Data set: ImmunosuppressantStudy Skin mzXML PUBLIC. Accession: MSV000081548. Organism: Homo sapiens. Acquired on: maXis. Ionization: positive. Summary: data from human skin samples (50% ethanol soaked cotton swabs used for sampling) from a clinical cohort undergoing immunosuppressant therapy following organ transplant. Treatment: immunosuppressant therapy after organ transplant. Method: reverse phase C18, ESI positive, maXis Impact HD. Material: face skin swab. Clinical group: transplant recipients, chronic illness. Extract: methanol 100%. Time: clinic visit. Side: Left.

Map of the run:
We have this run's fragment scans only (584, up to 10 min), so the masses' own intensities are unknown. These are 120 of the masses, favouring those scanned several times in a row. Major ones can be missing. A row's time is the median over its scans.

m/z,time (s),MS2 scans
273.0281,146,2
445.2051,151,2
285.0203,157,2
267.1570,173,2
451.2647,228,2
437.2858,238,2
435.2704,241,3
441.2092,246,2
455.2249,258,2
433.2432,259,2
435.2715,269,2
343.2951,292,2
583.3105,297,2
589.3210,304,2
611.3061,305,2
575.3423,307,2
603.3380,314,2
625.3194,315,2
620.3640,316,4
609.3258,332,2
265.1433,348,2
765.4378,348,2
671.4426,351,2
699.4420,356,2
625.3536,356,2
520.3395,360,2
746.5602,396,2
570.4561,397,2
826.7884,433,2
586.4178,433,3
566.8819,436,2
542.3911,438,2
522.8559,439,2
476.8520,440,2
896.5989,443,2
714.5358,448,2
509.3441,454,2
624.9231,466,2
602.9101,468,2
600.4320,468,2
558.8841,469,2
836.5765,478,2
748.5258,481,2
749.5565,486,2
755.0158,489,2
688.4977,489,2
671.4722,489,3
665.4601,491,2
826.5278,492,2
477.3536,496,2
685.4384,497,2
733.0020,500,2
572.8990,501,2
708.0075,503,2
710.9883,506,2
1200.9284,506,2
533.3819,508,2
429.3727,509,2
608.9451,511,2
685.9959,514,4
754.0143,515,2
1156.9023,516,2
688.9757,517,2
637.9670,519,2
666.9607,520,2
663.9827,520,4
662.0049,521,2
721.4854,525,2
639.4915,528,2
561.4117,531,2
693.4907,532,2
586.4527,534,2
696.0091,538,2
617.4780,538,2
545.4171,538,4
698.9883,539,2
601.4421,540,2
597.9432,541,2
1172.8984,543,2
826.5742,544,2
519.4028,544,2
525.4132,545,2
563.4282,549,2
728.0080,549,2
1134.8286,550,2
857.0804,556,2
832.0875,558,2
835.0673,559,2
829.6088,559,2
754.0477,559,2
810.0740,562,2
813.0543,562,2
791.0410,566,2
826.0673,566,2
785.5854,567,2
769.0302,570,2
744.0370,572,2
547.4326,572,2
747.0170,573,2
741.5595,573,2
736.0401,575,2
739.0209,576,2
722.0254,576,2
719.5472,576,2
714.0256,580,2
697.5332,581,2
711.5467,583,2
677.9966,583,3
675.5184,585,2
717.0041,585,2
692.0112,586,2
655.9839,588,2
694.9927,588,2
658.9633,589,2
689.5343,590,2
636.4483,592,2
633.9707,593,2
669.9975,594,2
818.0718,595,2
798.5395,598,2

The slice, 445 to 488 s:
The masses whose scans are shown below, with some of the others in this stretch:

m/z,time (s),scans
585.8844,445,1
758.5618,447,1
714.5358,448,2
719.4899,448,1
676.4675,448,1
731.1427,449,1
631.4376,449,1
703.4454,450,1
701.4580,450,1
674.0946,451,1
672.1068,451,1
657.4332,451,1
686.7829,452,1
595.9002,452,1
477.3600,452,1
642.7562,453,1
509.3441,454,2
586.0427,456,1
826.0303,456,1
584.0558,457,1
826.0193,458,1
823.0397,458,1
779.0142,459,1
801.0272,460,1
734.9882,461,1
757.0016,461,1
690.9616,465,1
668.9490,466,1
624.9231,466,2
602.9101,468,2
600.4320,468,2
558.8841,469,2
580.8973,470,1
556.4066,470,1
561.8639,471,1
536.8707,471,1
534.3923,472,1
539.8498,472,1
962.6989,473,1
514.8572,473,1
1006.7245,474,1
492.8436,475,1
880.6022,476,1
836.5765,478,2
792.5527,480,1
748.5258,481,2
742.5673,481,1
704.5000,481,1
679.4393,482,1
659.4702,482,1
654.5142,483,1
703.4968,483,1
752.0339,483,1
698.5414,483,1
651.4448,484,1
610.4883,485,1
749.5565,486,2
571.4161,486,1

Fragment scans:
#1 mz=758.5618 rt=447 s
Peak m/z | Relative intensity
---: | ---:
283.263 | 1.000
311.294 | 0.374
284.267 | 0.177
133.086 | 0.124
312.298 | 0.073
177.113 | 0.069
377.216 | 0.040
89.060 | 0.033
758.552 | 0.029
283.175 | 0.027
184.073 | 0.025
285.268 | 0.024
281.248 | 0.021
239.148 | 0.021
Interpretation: Tentatively CCCCCCCCCCCCCCCC(=O)OCCOCCOCCOCCOCCOCCOCCOCCOCCOCCOCCO or a related isomer (C38H76O13, [M+NH4]+). Confidence 0.63.

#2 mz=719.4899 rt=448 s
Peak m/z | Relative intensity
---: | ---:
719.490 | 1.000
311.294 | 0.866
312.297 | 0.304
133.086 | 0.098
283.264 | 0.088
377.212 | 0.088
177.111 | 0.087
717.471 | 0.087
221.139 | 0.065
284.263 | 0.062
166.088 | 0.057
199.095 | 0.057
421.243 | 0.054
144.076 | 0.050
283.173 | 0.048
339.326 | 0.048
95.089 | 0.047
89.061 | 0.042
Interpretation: Tentatively CCCCCCCCCCCCCCCC(=O)OCCOCCOCCOCCOCCOCCOCCOCCOCCOCCO or a related isomer (C36H72O12, [M+Na]+). Confidence 0.69. Class: Fatty Acyls. This ion alone may not settle the call.
Annotated peaks: 199.095: C8H16NaO4+; 221.139: C10H21O5+; 339.326: C22H43O2+; 719.490: precursor

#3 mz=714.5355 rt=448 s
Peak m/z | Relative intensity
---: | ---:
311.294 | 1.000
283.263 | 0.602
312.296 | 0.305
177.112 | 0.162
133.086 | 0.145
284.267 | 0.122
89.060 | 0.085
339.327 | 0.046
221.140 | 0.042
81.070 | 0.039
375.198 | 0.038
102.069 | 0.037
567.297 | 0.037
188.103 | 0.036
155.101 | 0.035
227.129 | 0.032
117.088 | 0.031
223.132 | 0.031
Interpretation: Comes out with scan 2, and the two masses fit one molecule, C36H72O12, as [M+Na]+ there and [M+NH4]+ here. That would make the ion C36H76NO12+.
Annotated peaks: 89.060: C4H9O2+; 221.140: C10H21O5+; 339.327: C22H43O2+
Possible structures for C36H72O12 [M+NH4]+ (probability): CCCCCCCCCCCCCCCC(=O)OCCOCCOCCOCCOCCOCCOCCOCCOCCOCCO (0.18); CCCCCCCCCCCCCCCCCC(=O)OCCOCCOCCOCCOCCOCCOCCOCCOCC(O)O (in silico) (0.04); CCCCCCCCCCCCCCCCCC(=O)OCCOCCOCCOCCOCCOCCOCCOCCOCCOO (in silico) (0.03); none of these (0.75)

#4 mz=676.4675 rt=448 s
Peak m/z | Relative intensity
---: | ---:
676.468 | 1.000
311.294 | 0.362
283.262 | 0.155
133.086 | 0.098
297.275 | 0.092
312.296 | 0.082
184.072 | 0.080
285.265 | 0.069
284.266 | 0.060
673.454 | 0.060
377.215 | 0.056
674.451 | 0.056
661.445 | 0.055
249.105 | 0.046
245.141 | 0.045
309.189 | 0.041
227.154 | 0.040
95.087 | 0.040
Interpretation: Fragments with one fitting formula: 95.087 C7H11+.

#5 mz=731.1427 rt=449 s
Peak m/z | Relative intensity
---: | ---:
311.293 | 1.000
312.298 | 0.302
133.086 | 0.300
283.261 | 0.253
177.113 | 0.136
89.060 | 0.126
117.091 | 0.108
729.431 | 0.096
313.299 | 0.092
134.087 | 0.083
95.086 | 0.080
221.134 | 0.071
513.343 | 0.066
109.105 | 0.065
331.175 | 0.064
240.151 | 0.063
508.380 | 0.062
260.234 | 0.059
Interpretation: Fragments with one fitting formula: 95.086 C7H11+, 89.060 C4H9O2+.

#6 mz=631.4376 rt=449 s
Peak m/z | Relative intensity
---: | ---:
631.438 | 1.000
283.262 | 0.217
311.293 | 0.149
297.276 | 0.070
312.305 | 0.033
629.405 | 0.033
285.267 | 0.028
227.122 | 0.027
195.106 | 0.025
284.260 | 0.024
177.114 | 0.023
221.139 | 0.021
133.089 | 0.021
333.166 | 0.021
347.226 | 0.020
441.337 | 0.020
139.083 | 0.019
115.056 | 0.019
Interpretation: Tentatively CCCCCCCCCCCCCCCC(=O)OCCOCCOCCOCCOCCOCCOCCOCCO or a related isomer (C32H64O10, [M+Na]+). This ion alone may not settle the call. Confidence 0.60.
Annotated peaks: 221.139: C10H21O5+; 631.438: precursor

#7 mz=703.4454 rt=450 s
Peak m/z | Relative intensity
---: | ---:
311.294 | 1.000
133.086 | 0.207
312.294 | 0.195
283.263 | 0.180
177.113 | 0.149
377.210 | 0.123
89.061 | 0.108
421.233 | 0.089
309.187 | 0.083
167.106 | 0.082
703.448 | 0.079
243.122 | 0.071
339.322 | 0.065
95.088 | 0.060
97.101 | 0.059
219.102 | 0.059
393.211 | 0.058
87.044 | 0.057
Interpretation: Fragments with one fitting formula: 97.101 C7H13+, 89.061 C4H9O2+, 87.044 C4H7O2+.

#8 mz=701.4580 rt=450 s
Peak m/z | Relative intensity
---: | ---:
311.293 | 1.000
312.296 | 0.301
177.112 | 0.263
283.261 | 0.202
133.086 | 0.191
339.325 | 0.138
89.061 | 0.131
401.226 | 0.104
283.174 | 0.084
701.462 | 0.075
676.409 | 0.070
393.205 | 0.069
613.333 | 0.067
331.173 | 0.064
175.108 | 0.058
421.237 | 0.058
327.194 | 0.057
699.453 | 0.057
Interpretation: No annotation.

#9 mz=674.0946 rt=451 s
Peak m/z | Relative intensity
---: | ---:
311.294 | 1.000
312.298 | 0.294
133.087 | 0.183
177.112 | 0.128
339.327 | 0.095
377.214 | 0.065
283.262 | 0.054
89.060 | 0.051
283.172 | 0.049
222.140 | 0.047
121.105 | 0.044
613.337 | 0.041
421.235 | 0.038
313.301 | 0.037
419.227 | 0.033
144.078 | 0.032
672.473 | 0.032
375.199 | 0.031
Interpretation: Fragments with one fitting formula: 89.060 C4H9O2+.

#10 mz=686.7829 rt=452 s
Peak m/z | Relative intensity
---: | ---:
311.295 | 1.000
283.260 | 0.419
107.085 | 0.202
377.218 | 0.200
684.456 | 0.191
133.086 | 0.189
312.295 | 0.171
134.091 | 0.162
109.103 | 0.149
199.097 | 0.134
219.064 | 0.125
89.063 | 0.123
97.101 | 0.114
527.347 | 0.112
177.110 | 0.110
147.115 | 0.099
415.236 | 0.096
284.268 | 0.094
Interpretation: Fragments with one fitting formula: 107.085 C8H11+, 97.101 C7H13+.

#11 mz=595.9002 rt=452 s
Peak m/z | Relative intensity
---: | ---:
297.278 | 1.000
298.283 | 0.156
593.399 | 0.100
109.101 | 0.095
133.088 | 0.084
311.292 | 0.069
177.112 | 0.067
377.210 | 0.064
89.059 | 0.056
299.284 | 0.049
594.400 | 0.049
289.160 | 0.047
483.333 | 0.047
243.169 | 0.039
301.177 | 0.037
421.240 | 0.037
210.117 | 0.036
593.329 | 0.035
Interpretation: Fragments with one fitting formula: 109.101 C8H13+, 89.059 C4H9O2+.

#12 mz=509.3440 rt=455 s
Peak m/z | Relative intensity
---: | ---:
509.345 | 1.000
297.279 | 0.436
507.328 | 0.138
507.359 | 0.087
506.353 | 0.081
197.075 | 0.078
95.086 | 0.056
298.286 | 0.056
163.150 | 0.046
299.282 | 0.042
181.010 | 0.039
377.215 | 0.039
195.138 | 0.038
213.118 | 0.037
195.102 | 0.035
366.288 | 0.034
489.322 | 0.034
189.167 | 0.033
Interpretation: Best ion formula, uncertain: C29H49O7+. A better scan would help confirm this. Confidence 0.71.
Annotated peaks: 95.086: C7H11+; 195.102: C11H15O3+; 195.138: C12H19O2+; 297.279: C19H37O2+; 509.345: precursor

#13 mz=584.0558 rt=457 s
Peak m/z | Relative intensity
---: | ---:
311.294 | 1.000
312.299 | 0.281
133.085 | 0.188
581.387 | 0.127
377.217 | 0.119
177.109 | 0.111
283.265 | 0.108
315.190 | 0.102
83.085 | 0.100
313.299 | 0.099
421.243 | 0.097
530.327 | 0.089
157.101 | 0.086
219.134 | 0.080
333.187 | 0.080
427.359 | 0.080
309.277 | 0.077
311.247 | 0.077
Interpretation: Fragments with one fitting formula: 157.101 C12H13+, 83.085 C6H11+.

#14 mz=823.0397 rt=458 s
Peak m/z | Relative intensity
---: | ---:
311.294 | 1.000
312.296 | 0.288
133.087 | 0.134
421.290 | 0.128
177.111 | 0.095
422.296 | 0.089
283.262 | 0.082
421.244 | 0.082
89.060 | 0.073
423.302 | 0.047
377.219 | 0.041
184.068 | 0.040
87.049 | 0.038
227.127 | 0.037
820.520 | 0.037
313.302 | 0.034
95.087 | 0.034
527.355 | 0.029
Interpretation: Fragments with one fitting formula: 89.060 C4H9O2+.

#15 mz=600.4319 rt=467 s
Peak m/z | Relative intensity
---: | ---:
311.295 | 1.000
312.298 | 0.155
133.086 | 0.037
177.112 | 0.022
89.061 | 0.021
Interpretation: Best ion formula, uncertain: C29H62NO11+. The call may need more than this one scan. Confidence 0.56.
Possible structures for C29H58O11 [M+NH4]+ (probability): CCCCCCCCCCOCCOCCOCCOCCOCCOCCOCCOCCOCCC(=O)O (0.18); CCCCCCCCCCOCCOCCOCCOCCOCCOCCOCCOCCOCC(=O)OC (0.04); none of these (0.78)

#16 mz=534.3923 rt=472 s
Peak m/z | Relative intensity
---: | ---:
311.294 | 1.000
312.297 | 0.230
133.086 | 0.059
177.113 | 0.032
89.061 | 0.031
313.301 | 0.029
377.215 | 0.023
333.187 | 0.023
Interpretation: Ranked ion formulas (unconfirmed): C28H57NO6P+ 0.68. Top candidate: [M+H]+ of C28H56NO6P.

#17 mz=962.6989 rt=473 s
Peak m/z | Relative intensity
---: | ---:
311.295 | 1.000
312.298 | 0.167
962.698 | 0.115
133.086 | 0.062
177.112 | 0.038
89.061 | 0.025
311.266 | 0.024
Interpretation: C48H100NO17+; most likely C48H96O17 as [M+NH4]+. No structure assigned. Confidence 0.84.
Possible structures for C48H96O17 [M+NH4]+ (probability): CCCCCCCCCCCCCCCCCC(=O)OCCOCCOCCOCCOCCOCCOCCOCCOCCOCCOCCOCCOCCOCCOCCO (in silico) (0.16); none of these (0.84)

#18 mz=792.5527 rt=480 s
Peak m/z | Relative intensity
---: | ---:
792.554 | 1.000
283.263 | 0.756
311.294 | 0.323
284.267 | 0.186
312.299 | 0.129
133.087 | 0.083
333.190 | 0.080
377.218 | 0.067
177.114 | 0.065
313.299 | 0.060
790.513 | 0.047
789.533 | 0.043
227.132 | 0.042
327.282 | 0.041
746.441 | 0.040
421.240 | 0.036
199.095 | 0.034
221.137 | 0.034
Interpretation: A weak lead: PA 42:7, C45H75O8P, [M+NH4]+. Confidence 0.56.

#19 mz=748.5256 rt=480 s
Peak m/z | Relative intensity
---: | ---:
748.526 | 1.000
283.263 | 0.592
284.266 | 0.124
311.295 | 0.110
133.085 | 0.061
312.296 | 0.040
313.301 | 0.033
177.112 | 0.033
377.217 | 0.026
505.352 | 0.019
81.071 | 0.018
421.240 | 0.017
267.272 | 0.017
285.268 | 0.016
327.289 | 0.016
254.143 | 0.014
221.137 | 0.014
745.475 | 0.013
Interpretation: Best ion formula, uncertain: C38H76NaO12+. The selected precursor is its M+1 isotope peak. Confidence 0.63.

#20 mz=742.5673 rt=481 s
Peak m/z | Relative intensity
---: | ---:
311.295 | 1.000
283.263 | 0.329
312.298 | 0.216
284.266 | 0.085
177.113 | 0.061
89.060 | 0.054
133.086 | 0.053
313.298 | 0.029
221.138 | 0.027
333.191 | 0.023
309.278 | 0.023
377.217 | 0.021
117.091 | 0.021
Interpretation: Tentatively CCCCCCCCCCCCCCCCCC(=O)OCCOCCOCCOCCOCCOCCOCCOCCOCCOCCO or a related isomer (C38H76O12, [M+NH4]+). Confidence 0.65. Class: Fatty Acyls.
Annotated peaks: 89.060: C4H9O2+

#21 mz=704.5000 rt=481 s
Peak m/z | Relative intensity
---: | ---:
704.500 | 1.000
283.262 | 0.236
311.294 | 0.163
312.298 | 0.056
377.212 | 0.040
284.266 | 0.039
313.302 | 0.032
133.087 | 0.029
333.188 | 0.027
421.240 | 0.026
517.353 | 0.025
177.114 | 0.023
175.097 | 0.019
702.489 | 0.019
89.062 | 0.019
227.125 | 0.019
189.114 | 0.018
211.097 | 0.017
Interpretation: Best ion formula, uncertain: C36H72NaO11+. The selected precursor is its M+1 isotope peak. Confidence 0.54.

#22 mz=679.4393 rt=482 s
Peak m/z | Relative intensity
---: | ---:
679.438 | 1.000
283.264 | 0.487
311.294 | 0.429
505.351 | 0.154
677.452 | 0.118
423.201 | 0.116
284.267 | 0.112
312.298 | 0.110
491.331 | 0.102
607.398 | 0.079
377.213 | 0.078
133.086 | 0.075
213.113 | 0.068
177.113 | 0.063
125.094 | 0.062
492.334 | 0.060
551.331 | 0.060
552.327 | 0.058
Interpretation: Best ion formula, uncertain: C36H64NaO10+.
Annotated peaks: 125.094: C6H14NaO+; 213.113: C11H17O4+; 377.213: C16H34NaO8+; 423.201: C20H32NaO8+; 552.327: C28H49NaO9+•; 679.438: precursor

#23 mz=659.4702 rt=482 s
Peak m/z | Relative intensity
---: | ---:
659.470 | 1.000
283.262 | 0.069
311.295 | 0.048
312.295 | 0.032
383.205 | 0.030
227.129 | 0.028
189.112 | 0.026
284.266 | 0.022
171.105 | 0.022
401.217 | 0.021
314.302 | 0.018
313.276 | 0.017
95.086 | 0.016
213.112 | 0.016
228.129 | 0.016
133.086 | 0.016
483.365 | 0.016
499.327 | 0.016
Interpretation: Best ion formula, uncertain: C34H68NaO10+. This ion alone may not settle the call. Confidence 0.69.
Annotated peaks: 95.086: C7H11+; 189.112: C9H17O4+; 213.112: C11H17O4+; 227.129: C12H19O4+; 401.217: C18H34NaO8+; 483.365: C26H52NaO6+; 499.327: C25H48NaO8+; 659.470: precursor

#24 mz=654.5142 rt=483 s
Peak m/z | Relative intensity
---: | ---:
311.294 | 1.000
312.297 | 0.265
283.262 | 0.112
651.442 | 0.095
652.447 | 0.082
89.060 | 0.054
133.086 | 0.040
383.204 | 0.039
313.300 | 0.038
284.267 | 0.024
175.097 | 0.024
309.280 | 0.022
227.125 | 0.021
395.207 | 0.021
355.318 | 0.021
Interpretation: Tentatively CCCCCCCCCCCCCCCCCC(=O)OCCOCCOCCOCCOCCOCCOCCOCCO or a related isomer (C34H68O10, [M+NH4]+). Confidence 0.53. Class: Fatty Acyls.

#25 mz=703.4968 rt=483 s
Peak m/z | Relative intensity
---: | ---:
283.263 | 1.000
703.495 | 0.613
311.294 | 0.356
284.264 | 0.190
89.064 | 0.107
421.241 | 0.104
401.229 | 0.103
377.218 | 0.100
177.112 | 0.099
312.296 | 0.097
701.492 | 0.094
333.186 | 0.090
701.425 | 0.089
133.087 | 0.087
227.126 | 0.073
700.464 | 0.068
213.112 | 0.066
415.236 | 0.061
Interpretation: Best ion formula, uncertain: C36H72NaO11+. A better scan would help confirm this. Confidence 0.72.
Annotated peaks: 213.112: C11H17O4+; 227.126: C10H20NaO4+; 377.218: C18H33O8+
Possible structures for C36H72O11 [M+Na]+ (probability): CCCCCCCCCCCCCCCCCC(=O)OCCOCCOCCOCCOCCOCCOCCOCCOCCO (0.31); none of these (0.69)

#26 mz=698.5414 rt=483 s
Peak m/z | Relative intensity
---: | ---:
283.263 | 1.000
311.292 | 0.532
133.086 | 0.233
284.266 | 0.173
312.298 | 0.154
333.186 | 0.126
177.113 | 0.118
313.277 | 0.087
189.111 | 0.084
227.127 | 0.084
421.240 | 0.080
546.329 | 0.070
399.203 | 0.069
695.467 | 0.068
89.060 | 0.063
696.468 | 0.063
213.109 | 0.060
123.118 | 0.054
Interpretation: C36H76NO11+; most likely C36H72O11 as [M+NH4]+. No structure assigned. Confidence 0.74.
Annotated peaks: 89.060: C4H9O2+; 123.118: C9H15+; 189.111: C9H17O4+; 227.127: C12H19O4+
Possible structures for C36H72O11 [M+NH4]+ (probability): CCCCCCCCCCCCCCCCCC(=O)OCCOCCOCCOCCOCCOCCOCCOCCOCCO (0.39); none of these (0.61)

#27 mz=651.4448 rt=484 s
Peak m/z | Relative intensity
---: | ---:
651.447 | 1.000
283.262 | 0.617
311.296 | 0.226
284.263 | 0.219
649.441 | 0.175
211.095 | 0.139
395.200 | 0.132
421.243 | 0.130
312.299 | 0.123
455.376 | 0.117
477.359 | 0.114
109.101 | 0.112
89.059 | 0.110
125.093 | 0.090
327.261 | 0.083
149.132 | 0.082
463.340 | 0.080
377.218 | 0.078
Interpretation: Fragments with one fitting formula: 149.132 C11H17+, 109.101 C8H13+, 89.059 C4H9O2+. Often a marker: 89.059 (polyethylene glycol unit); isomers are possible.

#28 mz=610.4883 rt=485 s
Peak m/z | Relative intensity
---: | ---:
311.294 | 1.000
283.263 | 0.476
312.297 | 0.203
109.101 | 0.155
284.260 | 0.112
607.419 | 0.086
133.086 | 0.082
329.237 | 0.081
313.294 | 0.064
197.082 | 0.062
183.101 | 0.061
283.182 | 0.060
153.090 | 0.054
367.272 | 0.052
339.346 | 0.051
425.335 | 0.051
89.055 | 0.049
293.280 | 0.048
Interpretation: Best ion formula, uncertain: C32H68NO9+. Confidence 0.52.
Annotated peaks: 109.101: C8H13+; 183.101: C10H15O3+; 197.082: C10H13O4+; 284.260: C17H34NO2+

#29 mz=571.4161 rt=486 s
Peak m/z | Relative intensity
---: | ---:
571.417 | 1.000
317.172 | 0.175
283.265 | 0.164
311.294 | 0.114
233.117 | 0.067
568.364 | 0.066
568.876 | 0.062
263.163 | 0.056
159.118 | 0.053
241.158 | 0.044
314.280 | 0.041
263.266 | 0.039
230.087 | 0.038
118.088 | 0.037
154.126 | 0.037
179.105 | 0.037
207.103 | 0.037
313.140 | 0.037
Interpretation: Best ion formula, uncertain: C30H60NaO8+. This ion alone may not settle the call.

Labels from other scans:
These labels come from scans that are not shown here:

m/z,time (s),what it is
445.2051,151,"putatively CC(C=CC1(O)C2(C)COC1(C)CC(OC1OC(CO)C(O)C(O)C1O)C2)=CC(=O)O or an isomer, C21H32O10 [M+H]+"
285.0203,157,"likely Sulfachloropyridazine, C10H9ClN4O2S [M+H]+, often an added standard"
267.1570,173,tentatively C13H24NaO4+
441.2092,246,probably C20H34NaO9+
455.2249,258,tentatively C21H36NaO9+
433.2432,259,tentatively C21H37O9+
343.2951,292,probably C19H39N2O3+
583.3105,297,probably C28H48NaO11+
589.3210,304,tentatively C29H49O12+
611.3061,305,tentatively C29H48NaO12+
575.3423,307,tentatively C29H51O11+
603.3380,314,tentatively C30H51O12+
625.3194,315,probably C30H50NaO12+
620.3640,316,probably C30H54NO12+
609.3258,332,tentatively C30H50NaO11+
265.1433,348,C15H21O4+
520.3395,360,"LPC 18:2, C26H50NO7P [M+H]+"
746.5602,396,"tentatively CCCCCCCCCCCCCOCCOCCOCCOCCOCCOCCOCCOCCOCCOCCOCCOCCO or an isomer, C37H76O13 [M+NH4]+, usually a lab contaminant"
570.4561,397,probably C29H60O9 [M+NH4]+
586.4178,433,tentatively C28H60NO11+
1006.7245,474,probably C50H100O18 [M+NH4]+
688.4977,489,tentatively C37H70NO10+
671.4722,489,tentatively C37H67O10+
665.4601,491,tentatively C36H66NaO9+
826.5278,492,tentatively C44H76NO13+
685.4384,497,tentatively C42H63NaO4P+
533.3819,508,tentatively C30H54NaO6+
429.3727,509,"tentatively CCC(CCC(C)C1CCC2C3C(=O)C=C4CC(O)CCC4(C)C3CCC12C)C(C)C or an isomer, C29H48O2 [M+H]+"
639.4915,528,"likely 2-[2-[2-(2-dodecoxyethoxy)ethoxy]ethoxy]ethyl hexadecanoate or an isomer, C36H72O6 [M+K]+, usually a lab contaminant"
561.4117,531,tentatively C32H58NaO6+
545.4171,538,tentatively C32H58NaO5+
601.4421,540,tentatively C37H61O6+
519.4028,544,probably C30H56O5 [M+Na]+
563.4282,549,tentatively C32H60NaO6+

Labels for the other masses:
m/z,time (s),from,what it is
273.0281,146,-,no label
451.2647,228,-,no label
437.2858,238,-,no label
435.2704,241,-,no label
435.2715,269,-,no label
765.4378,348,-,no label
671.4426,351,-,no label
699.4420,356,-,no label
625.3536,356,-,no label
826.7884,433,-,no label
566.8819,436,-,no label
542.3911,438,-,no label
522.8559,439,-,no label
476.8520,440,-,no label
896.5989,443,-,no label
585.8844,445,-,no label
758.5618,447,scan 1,"tentatively CCCCCCCCCCCCCCCC(=O)OCCOCCOCCOCCOCCOCCOCCOCCOCCOCCOCCO or an isomer, C38H76O13 [M+NH4]+, usually a lab contaminant"
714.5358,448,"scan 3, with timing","probably [M+NH4]+ of the molecule that gives 719.4899 (C36H72O12), usually a lab contaminant"
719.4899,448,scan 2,"tentatively CCCCCCCCCCCCCCCC(=O)OCCOCCOCCOCCOCCOCCOCCOCCOCCOCCO or an isomer, C36H72O12 [M+Na]+, usually a lab contaminant"
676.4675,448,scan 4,no label
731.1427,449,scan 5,no label
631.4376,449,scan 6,"tentatively CCCCCCCCCCCCCCCC(=O)OCCOCCOCCOCCOCCOCCOCCOCCO or an isomer, C32H64O10 [M+Na]+, usually a lab contaminant"
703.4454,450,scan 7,no label
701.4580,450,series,"likely a PEG-type polymer or detergent, in a series 44.026 Da apart in neutral mass"
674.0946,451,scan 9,no label
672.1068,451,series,"likely a PEG-type polymer or detergent, in a series 44.026 Da apart in neutral mass"
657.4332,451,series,"likely a PEG-type polymer or detergent, in a series 44.026 Da apart in neutral mass"
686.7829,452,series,"likely a PEG-type polymer or detergent, in a series 44.026 Da apart in neutral mass"
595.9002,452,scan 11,no label
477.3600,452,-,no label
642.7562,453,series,"likely a PEG-type polymer or detergent, in a series 44.026 Da apart in neutral mass"
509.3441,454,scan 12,tentatively C29H49O7+
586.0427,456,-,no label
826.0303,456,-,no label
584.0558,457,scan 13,no label
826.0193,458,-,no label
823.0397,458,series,"likely a PEG-type polymer or detergent, in a series 44.026 Da apart in neutral mass"
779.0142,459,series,"likely a PEG-type polymer or detergent, in a series 44.026 Da apart in neutral mass"
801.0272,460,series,"likely a PEG-type polymer or detergent, in a series 44.026 Da apart in neutral mass"
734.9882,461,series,"likely a PEG-type polymer or detergent, in a series 44.026 Da apart in neutral mass"
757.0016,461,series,"likely a PEG-type polymer or detergent, in a series 44.026 Da apart in neutral mass"
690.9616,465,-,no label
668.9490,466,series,"likely a PEG-type polymer or detergent, in a series 44.026 Da apart in neutral mass"
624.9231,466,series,"likely a PEG-type polymer or detergent, in a series 44.026 Da apart in neutral mass"
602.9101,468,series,"likely a PEG-type polymer or detergent, in a series 44.026 Da apart in neutral mass"
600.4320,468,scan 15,tentatively C29H62NO11+
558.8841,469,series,"likely a PEG-type polymer or detergent, in a series 44.026 Da apart in neutral mass"
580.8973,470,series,"likely a PEG-type polymer or detergent, in a series 44.026 Da apart in neutral mass"
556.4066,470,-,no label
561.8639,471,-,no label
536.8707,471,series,"likely a PEG-type polymer or detergent, in a series 44.026 Da apart in neutral mass"
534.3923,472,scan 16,no label
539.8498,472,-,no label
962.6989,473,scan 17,probably C48H96O17 [M+NH4]+
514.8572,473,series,"likely a PEG-type polymer or detergent, in a series 44.026 Da apart in neutral mass"
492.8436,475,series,"likely a PEG-type polymer or detergent, in a series 44.026 Da apart in neutral mass"
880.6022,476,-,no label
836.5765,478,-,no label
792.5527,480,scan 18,"tentatively PA 42:7, C45H75O8P [M+NH4]+"
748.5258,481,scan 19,perhaps an isotope peak of C38H76NaO12+
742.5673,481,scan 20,"tentatively CCCCCCCCCCCCCCCCCC(=O)OCCOCCOCCOCCOCCOCCOCCOCCOCCOCCO or an isomer, C38H76O12 [M+NH4]+, usually a lab contaminant"
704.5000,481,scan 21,perhaps an isotope peak of C36H72NaO11+
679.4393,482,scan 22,tentatively C36H64NaO10+
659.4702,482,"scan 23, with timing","probably [M+Na]+ of the molecule that gives 654.5142 (C34H68O10), usually a lab contaminant"
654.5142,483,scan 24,"tentatively CCCCCCCCCCCCCCCCCC(=O)OCCOCCOCCOCCOCCOCCOCCOCCO or an isomer, C34H68O10 [M+NH4]+, usually a lab contaminant"
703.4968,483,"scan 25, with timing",probably [M+Na]+ of the molecule that gives 698.5414 (C36H72O11)
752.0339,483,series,"likely a PEG-type polymer or detergent, in a series 44.026 Da apart in neutral mass"
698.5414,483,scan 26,probably C36H72O11 [M+NH4]+
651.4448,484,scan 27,no label
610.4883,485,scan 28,tentatively C32H68NO9+
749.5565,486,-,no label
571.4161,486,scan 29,tentatively C30H60NaO8+
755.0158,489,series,"likely a PEG-type polymer or detergent, in a series 44.026 Da apart in neutral mass"
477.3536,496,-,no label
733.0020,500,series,"likely a PEG-type polymer or detergent, in a series 44.026 Da apart in neutral mass"
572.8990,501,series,"likely a PEG-type polymer or detergent, in a series 44.026 Da apart in neutral mass"
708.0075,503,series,"likely a PEG-type polymer or detergent, in a series 44.026 Da apart in neutral mass"
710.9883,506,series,"likely a PEG-type polymer or detergent, in a series 44.026 Da apart in neutral mass"
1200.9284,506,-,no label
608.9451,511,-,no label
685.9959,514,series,"likely a PEG-type polymer or detergent, in a series 44.026 Da apart in neutral mass"
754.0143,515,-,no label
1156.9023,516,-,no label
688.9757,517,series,"likely a PEG-type polymer or detergent, in a series 44.026 Da apart in neutral mass"
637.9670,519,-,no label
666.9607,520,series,"likely a PEG-type polymer or detergent, in a series 44.026 Da apart in neutral mass"
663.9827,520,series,"likely a PEG-type polymer or detergent, in a series 44.026 Da apart in neutral mass"
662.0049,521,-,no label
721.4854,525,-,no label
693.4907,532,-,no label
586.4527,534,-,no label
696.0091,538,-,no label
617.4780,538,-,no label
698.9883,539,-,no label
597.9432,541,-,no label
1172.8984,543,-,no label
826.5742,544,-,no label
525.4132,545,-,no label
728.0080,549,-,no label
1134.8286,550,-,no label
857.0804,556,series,"likely a PEG-type polymer or detergent, in a series 44.026 Da apart in neutral mass"
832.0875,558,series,"likely a PEG-type polymer or detergent, in a series 44.026 Da apart in neutral mass"
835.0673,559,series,"likely a PEG-type polymer or detergent, in a series 44.026 Da apart in neutral mass"
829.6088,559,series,"likely a PEG-type polymer or detergent, in a series 44.026 Da apart in neutral mass"
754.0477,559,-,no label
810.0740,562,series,"likely a PEG-type polymer or detergent, in a series 44.026 Da apart in neutral mass"
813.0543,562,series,"likely a PEG-type polymer or detergent, in a series 44.026 Da apart in neutral mass"
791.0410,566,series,"likely a PEG-type polymer or detergent, in a series 44.026 Da apart in neutral mass"
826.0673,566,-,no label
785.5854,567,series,"likely a PEG-type polymer or detergent, in a series 44.026 Da apart in neutral mass"
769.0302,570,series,"likely a PEG-type polymer or detergent, in a series 44.026 Da apart in neutral mass"
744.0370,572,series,"likely a PEG-type polymer or detergent, in a series 44.026 Da apart in neutral mass"
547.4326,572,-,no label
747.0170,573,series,"likely a PEG-type polymer or detergent, in a series 44.026 Da apart in neutral mass"
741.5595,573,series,"likely a PEG-type polymer or detergent, in a series 44.026 Da apart in neutral mass"
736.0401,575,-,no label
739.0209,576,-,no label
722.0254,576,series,"likely a PEG-type polymer or detergent, in a series 44.026 Da apart in neutral mass"
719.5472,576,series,"likely a PEG-type polymer or detergent, in a series 44.026 Da apart in neutral mass"
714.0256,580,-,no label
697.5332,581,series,"likely a PEG-type polymer or detergent, in a series 44.026 Da apart in neutral mass"
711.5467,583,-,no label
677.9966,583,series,"likely a PEG-type polymer or detergent, in a series 44.026 Da apart in neutral mass"
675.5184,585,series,"likely a PEG-type polymer or detergent, in a series 44.026 Da apart in neutral mass"
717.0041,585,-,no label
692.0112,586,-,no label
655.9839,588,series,"likely a PEG-type polymer or detergent, in a series 44.026 Da apart in neutral mass"
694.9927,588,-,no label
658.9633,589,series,"likely a PEG-type polymer or detergent, in a series 44.026 Da apart in neutral mass"
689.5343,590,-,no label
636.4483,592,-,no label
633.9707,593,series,"likely a PEG-type polymer or detergent, in a series 44.026 Da apart in neutral mass"
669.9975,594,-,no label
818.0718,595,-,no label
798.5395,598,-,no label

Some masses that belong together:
- At 448 s, 2 masses probably come from one molecule, tentatively CCCCCCCCCCCCCCCC(=O)OCCOCCOCCOCCOCCOCCOCCOCCOCCOCCO or an isomer (C36H72O12), usually a lab contaminant: 719.4899 [M+Na]+ and 714.5358 [M+NH4]+.
- At 483 s, 2 masses probably come from one molecule, tentatively CCCCCCCCCCCCCCCCCC(=O)OCCOCCOCCOCCOCCOCCOCCOCCO or an isomer (C34H68O10), usually a lab contaminant: 654.5142 [M+NH4]+ and 659.4702 [M+Na]+.
- At 483 s, 2 masses probably come from one molecule, C36H72O11: 698.5414 [M+NH4]+ and 703.4968 [M+Na]+.